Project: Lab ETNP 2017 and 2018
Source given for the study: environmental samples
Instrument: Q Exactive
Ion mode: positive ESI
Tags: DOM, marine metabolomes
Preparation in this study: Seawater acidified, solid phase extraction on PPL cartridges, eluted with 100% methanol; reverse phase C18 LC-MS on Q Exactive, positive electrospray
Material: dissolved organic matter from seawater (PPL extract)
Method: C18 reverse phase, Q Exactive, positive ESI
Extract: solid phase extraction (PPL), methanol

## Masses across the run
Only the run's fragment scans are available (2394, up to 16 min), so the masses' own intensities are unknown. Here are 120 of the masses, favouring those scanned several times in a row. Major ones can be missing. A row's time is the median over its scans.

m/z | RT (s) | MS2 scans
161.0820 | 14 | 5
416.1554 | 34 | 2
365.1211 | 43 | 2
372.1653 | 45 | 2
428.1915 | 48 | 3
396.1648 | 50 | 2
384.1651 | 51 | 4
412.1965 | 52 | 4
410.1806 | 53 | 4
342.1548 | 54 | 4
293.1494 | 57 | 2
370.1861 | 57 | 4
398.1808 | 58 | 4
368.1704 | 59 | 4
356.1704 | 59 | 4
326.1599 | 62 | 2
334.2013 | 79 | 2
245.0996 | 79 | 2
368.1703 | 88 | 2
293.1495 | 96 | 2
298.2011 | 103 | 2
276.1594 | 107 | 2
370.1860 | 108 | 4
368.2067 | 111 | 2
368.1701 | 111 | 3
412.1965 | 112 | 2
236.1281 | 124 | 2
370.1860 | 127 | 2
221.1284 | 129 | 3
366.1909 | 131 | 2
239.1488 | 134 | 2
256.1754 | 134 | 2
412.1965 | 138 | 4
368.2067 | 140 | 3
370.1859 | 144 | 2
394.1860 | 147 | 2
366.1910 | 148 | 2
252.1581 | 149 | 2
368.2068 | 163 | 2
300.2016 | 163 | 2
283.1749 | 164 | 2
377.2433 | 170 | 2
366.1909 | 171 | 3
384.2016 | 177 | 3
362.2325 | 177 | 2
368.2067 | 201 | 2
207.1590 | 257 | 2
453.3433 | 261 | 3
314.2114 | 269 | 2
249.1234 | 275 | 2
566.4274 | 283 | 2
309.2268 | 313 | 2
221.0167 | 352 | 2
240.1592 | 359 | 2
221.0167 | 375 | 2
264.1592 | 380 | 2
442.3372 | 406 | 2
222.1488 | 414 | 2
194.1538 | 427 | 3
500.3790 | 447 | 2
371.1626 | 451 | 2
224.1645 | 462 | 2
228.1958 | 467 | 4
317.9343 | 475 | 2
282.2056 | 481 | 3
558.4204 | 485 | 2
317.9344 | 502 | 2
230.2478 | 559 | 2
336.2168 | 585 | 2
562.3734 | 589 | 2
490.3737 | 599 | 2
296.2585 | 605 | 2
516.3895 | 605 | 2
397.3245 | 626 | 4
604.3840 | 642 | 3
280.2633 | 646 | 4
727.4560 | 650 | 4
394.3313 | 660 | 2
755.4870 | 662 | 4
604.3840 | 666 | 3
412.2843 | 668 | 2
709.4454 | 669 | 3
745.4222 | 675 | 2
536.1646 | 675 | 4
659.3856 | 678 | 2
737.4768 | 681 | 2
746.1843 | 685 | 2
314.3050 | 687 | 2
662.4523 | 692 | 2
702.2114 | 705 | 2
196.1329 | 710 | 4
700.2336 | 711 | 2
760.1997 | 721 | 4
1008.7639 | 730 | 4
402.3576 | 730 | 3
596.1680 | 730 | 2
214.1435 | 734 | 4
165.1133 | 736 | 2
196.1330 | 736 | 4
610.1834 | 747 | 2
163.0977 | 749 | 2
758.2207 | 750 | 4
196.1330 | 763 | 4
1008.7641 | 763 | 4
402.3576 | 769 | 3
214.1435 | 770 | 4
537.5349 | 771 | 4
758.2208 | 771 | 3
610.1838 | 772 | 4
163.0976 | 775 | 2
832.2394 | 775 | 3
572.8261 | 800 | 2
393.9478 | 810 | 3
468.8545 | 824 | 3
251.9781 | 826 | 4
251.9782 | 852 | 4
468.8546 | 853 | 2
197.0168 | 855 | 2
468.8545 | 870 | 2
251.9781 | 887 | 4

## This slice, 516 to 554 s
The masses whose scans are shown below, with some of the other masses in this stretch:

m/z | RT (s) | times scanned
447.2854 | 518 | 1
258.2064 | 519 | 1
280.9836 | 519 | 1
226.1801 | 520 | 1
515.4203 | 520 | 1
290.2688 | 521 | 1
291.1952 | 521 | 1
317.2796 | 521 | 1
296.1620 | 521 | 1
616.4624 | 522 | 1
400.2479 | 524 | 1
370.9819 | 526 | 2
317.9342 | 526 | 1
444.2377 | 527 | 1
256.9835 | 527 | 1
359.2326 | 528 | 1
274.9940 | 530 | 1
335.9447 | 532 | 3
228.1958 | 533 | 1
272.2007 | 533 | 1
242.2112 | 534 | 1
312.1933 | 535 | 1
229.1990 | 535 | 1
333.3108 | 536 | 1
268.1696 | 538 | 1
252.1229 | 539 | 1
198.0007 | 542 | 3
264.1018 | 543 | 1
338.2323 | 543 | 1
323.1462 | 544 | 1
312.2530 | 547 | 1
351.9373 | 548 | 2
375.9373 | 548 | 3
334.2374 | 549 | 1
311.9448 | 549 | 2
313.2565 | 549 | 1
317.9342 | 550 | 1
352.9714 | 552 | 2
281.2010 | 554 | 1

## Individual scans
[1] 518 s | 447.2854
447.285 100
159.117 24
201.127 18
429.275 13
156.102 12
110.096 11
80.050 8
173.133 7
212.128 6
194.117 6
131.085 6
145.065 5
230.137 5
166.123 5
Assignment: Composition C25H39N2O5+; not identified further.
Peaks:
  447.285 C25H39N2O5+ precursor
  429.275 C25H37N2O4+ loss of H2O
  212.128 C11H18NO3+
  201.127 C14H17O+
  194.117 C11H16NO2+
  173.133 C13H17+
  166.123 C10H16NO+
  159.117 C12H15+
  156.102 C8H14NO2+
  145.065 C10H9O+
  131.085 C10H11+
  110.096 C7H12N+
  80.050 C5H6N+

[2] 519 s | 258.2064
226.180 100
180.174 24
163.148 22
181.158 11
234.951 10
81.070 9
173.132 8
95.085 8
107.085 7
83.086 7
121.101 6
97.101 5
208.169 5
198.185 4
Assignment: Composition C14H28NO3+; not identified further. Class: Fatty Acyls.
Peaks:
  226.180 C13H24NO2+ loss of CH4O
  208.169 C13H22NO+
  198.185 C12H24NO+ loss of C2H4O2
  181.158 C12H21O+ loss of C2H7NO2
  180.174 C12H22N+ loss of C2H6O3
  173.132 C13H17+
  163.148 C12H19+
  121.101 C9H13+
  107.085 C8H11+
  97.101 C7H13+
  95.085 C7H11+
  83.086 C6H11+
  81.070 C6H9+

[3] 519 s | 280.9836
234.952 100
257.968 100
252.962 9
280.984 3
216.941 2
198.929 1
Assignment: Reads as inorganic or metal-containing ion.

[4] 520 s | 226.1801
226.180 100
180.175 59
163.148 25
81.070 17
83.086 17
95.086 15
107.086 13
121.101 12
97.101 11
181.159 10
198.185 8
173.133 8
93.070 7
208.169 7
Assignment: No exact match. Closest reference: Brassylic acid, O=C(O)CCCCCCCCCCCC(=O)O ([M+H-H2O]+ 227.1642), shifted by -0.9840 (+HN -O). That gives C13H24NO2+. Likely change: O replaced by NH (such as acid to amide). Treat the relationship as a lead only.
Peaks:
  226.180 C13H24NO2+ precursor
  208.169 C13H22NO+ loss of H2O
  181.159 C12H21O+ loss of CH3NO
  180.175 C12H22N+ loss of CH2O2
  173.133 C13H17+ loss of 2 H2O + NH3
  163.148 C12H19+ loss of CH5NO2
  121.101 C9H13+
  107.086 C8H11+
  97.101 C7H13+
  95.086 C7H11+
  93.070 C7H9+
  83.086 C6H11+
  81.070 C6H9+

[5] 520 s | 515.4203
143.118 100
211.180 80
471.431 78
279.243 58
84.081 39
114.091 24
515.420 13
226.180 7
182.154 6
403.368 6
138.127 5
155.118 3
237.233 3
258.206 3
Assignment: Ion C32H55N2O3+, likely [M+H]+ of C32H54N2O3; structure open. Class: Prenol lipids.
Peaks:
  515.420 C32H55N2O3+ precursor
  471.431 C31H55N2O+ loss of CO2
  403.368 C26H47N2O+
  279.243 C17H31N2O+
  226.180 C13H24NO2+
  211.180 C12H23N2O+
  182.154 C11H20NO+
  143.118 C7H15N2O+
  138.127 C9H16N+
  114.091 C6H12NO+
  84.081 C5H10N+

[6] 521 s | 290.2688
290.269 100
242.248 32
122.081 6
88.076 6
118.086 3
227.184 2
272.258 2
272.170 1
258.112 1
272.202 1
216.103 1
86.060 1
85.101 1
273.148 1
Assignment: Ion C16H36NO3+, likely [M+H]+ of C16H35NO3; structure open. Class: Organonitrogen compounds.
Peaks:
  290.269 C16H36NO3+ precursor
  272.258 C16H34NO2+ loss of H2O
  242.248 C15H32NO+ loss of CH4O2
  122.081 C4H12NO3+
  118.086 C5H12NO2+
  88.076 C4H10NO+
Chance of each structure for C16H35NO3 [M+H]+:
  N,N-bis(2-hydroxyethyl)dodecan-1-amine oxide, CCCCCCCCCCCC[N+]([O-])(CCO)CCO 0.46
  not listed 0.54

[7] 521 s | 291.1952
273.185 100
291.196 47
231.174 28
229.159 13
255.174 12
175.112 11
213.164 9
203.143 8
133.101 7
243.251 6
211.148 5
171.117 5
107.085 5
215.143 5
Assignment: Ion C18H27O3+, likely [M+H]+ of C18H26O3; structure open.
Peaks:
  291.196 C18H27O3+ precursor
  273.185 C18H25O2+ loss of H2O
  255.174 C18H23O+ loss of 2 H2O
  231.174 C16H23O+ loss of C2H4O2
  229.159 C16H21O+ loss of C2H6O2
  215.143 C15H19O+ loss of C3H8O2
  213.164 C16H21+ loss of C2H6O3
  211.148 C16H19+
  203.143 C14H19O+ loss of C4H8O2
  175.112 C12H15O+
  171.117 C13H15+
  133.101 C10H13+
  107.085 C8H11+

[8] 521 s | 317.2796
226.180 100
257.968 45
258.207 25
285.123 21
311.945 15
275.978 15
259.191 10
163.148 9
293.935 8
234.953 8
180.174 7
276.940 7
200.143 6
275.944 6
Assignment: Mass differences fit C3H9N to 258.207.

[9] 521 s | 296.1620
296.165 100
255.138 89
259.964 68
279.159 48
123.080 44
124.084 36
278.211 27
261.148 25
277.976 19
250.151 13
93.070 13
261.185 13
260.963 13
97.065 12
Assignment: Composition C14H27KNO3+; not identified further. This ion alone may not settle the call.

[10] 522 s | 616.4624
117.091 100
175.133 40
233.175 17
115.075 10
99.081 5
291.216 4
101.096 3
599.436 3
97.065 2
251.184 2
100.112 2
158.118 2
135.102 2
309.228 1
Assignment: [M+NH4]+ of C30H62O11: PPG (10), CC(O)COC(C)COC(C)COC(C)COC(C)COC(C)COC(C)COC(C)COC(C)COC(C)CO, or an isomer much like it. Class: Organooxygen compounds.
Peaks:
  233.175 C12H25O4+
  175.133 C9H19O3+
  117.091 C6H13O2+
  115.075 C6H11O2+
  99.081 C6H11O+
Chance of each structure for C30H62O11 [M+NH4]+:
  PPG (10), CC(O)COC(C)COC(C)COC(C)COC(C)COC(C)COC(C)COC(C)COC(C)COC(C)CO 0.48
  CC(O)COC(C)COC(C)COC(C)COC(C)COCC(C)OCC(C)OCC(C)OCC(C)OCC(C)O 0.10
  not listed 0.42

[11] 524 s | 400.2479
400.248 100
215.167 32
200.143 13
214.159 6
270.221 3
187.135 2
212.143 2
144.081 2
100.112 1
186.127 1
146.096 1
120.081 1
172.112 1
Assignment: Ion formula probably C24H34NO4+.
Peaks:
  400.248 C24H34NO4+ precursor
  270.221 C19H28N+
  215.167 C15H21N+•
  214.159 C15H20N+
  212.143 C15H18N+
  200.143 C14H18N+
  144.081 C10H10N+

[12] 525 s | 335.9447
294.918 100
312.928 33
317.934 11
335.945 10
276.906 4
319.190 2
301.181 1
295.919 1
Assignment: Reads as inorganic or metal-containing ion.

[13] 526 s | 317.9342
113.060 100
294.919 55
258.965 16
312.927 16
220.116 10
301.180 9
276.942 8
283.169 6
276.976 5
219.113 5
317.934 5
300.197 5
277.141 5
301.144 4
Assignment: Reads as inorganic or metal-containing ion. A better scan would help confirm this.

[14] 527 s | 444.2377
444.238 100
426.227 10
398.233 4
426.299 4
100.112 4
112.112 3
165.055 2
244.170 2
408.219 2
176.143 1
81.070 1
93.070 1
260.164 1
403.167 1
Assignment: Ion C25H34NO6+, likely [M+H]+ of C25H33NO6; structure open.
Peaks:
  444.238 C25H34NO6+ precursor
  426.227 C25H32NO5+ loss of H2O
  398.233 C24H32NO4+ loss of CH2O2
  260.164 C16H22NO2+
  244.170 C16H22NO+
  176.143 C12H18N+
  165.055 C9H9O3+
  112.112 C7H14N+
  100.112 C6H14N+
  93.070 C7H9+
  81.070 C6H9+
Chance of each structure for C25H33NO6 [M+H]+:
  COC1=C(C)C(=O)OC1=C1OC23OC4CC(C2C1C)N1CCC3C41CCC=CCCCO (in silico) 0.17
  CCCC(O)C1CCCC23C=CC(C=C4OC(=C5OC(=O)C(CO)=C5OC)C(C)C42)CN13 (in silico) 0.04
  not listed 0.79

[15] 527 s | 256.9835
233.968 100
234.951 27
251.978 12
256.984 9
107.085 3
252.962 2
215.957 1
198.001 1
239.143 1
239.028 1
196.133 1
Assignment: Reads as inorganic or metal-containing ion.

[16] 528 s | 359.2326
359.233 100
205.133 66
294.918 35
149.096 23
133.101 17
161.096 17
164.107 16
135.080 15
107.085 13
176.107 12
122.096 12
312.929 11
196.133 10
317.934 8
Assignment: Composition C21H31N2O3+; not identified further.
Peaks:
  359.233 C21H31N2O3+ precursor
  205.133 C12H17N2O+
  196.133 C11H18NO2+
  176.107 C11H14NO+
  164.107 C10H14NO+
  161.096 C11H13O+
  149.096 C10H13O+
  135.080 C9H11O+
  133.101 C10H13+
  122.096 C8H12N+
  107.085 C8H11+

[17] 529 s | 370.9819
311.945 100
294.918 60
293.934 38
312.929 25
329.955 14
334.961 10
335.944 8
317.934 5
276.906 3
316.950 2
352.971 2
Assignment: Reads as inorganic or metal-containing ion.

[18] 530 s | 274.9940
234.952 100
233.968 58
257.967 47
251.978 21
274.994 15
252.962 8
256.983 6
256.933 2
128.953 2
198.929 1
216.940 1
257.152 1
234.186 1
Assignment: Reads as inorganic or metal-containing ion.

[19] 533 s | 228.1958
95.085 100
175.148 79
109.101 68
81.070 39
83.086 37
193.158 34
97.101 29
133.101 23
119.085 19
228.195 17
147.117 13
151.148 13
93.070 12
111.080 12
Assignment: Composition C13H26NO2+; not identified further. Class: Fatty Acyls.
Peaks:
  228.195 C13H26NO2+ precursor
  193.158 C13H21O+ loss of H2O + NH3
  175.148 C13H19+ loss of 2 H2O + NH3
  151.148 C11H19+ loss of C2H7NO2
  147.117 C11H15+
  133.101 C10H13+
  119.085 C9H11+
  111.080 C7H11O+
  109.101 C8H13+
  97.101 C7H13+
  95.085 C7H11+
  93.070 C7H9+
  83.086 C6H11+
  81.070 C6H9+

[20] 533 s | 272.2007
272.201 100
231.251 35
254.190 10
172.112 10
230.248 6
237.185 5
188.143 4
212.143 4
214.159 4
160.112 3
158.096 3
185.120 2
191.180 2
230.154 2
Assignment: Ion formula probably C18H26NO+.

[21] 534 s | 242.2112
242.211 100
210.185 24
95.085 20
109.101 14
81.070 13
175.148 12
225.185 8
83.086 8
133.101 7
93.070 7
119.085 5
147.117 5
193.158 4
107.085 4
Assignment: Composition C14H28NO2+; not identified further.
Peaks:
  242.211 C14H28NO2+ precursor
  225.185 C14H25O2+ loss of NH3
  210.185 C13H24NO+ loss of CH4O
  193.158 C13H21O+
  175.148 C13H19+
  147.117 C11H15+
  133.101 C10H13+
  119.085 C9H11+
  109.101 C8H13+
  107.085 C8H11+
  95.085 C7H11+
  93.070 C7H9+
  83.086 C6H11+
  81.070 C6H9+

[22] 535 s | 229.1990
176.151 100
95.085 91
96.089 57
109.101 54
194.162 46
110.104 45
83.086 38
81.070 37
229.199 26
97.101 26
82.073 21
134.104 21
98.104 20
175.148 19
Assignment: Composition C13H26NO2+; not identified further. What was isolated is the M+1 isotope of that ion.

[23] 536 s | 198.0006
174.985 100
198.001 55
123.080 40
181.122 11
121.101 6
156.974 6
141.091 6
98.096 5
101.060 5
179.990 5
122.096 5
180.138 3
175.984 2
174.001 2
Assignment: Reads as metal adduct ion.

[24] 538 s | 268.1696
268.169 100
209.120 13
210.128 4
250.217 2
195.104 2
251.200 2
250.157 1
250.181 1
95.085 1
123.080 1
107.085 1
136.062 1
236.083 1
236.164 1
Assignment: Composition C18H22NO+; not identified further.
Peaks:
  268.169 C18H22NO+ precursor
  210.128 C15H16N+ loss of C3H6O
  209.120 C15H15N+•
  195.104 C14H13N+•
  123.080 C8H11O+
  107.085 C8H11+
  95.085 C7H11+

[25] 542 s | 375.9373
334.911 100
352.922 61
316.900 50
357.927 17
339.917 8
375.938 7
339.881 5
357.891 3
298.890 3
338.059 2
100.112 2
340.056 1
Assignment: Reads as inorganic or metal-containing ion.

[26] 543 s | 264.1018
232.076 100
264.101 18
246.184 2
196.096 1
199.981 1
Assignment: Ion C17H14NO2+, likely [M+H]+ of C17H13NO2; structure open.
Peaks:
  264.101 C17H14NO2+ precursor
  232.076 C16H10NO+ loss of CH4O

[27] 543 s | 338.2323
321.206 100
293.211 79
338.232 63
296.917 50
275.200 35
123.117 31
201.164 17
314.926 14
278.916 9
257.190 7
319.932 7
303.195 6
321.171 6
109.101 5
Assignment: Ion C19H32NO4+, likely [M+NH4]+ of C19H28O4; structure open.
Peaks:
  338.232 C19H32NO4+ precursor
  321.206 C19H29O4+ loss of NH3
  303.195 C19H27O3+ loss of H2O + NH3
  293.211 C18H29O3+ loss of CH3NO
  275.200 C18H27O2+ loss of CH5NO2
  257.190 C18H25O+
  201.164 C15H21+
  123.117 C9H15+
  109.101 C8H13+

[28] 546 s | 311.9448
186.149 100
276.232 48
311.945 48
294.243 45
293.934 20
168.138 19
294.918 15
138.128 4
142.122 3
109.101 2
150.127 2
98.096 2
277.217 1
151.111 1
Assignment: Mass differences fit NH3 to 294.918, H2O to 293.934.

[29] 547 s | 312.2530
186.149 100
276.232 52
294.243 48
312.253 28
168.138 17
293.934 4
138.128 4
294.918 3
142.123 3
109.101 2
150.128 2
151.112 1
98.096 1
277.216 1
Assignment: Ion C18H34NO3+, likely [M+H]+ of C18H33NO3; structure open.
Peaks:
  312.253 C18H34NO3+ precursor
  294.243 C18H32NO2+ loss of H2O
  276.232 C18H30NO+ loss of 2 H2O
  186.149 C10H20NO2+
  168.138 C10H18NO+

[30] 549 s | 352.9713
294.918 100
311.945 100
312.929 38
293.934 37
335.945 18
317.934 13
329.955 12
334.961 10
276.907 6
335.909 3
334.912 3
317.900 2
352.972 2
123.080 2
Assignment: Reads as inorganic or metal-containing ion.

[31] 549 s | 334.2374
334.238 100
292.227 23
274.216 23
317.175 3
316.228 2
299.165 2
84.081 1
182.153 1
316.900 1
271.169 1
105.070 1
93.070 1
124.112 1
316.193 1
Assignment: Composition C20H32NO3+; not identified further.
Peaks:
  334.238 C20H32NO3+ precursor
  316.228 C20H30NO2+ loss of H2O
  292.227 C18H30NO2+ loss of C2H2O
  274.216 C18H28NO+ loss of C2H4O2
  271.169 C18H23O2+
  182.153 C11H20NO+
  84.081 C5H10N+

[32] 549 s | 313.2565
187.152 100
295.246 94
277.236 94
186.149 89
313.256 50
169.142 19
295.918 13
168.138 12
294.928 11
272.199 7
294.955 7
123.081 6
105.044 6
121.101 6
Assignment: Ion formula probably C18H34NO3+. What was isolated is the M+1 isotope of that ion.

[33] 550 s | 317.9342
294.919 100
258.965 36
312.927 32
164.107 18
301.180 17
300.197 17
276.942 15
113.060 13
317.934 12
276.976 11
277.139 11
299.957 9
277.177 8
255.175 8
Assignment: Small ions: 113.060 C6H9O2+.

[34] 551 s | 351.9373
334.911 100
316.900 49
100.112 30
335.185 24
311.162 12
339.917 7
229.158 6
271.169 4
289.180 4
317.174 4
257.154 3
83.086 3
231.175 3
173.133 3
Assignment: Reads as inorganic or metal-containing ion.

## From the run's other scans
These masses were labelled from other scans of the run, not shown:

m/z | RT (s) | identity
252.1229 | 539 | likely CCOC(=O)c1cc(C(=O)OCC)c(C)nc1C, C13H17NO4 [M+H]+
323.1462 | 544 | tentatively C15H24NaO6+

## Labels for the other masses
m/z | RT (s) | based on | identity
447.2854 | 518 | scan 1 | C25H39N2O5+
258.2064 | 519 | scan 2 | C14H28NO3+
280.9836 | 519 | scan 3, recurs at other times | probably an inorganic or metal-containing ion (perhaps background, or a peak's tail)
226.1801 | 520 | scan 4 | C13H24NO2+
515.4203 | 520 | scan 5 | probably C32H54N2O3 [M+H]+
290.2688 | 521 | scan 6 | probably C16H35NO3 [M+H]+
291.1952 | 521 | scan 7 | probably C18H26O3 [M+H]+
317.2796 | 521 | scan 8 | no label
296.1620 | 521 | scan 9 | probably C14H27KNO3+
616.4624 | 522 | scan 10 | PPG (10) or an isomer, C30H62O11 [M+NH4]+, usually a lab contaminant
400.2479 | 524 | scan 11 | tentatively C24H34NO4+
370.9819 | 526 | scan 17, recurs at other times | probably an inorganic or metal-containing ion (perhaps background, or a peak's tail)
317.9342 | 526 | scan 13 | probably an inorganic or metal-containing ion
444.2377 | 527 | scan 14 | probably C25H33NO6 [M+H]+
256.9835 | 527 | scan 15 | probably an inorganic or metal-containing ion
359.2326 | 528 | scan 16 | C21H31N2O3+
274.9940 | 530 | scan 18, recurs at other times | probably an inorganic or metal-containing ion (perhaps background, or a peak's tail)
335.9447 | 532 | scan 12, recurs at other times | probably an inorganic or metal-containing ion (perhaps background, or a peak's tail)
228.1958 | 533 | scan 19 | C13H26NO2+
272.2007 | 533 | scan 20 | tentatively C18H26NO+
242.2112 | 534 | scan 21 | C14H28NO2+
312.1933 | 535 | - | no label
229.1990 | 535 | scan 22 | perhaps an isotope peak of C13H26NO2+
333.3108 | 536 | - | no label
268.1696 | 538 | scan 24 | C18H22NO+
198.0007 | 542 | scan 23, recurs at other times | probably a metal adduct ion (perhaps background, or a peak's tail)
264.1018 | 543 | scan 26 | probably C17H13NO2 [M+H]+
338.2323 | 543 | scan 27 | probably C19H28O4 [M+NH4]+
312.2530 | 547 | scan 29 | probably C18H33NO3 [M+H]+
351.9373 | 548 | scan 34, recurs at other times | probably an inorganic or metal-containing ion (perhaps background, or a peak's tail)
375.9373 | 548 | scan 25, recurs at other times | probably an inorganic or metal-containing ion (perhaps background, or a peak's tail)
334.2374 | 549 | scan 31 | C20H32NO3+
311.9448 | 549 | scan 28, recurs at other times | no label (perhaps background, or a peak's tail)
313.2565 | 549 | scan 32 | perhaps an isotope peak of C18H34NO3+
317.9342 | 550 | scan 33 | no label
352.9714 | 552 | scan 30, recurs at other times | probably an inorganic or metal-containing ion (perhaps background, or a peak's tail)
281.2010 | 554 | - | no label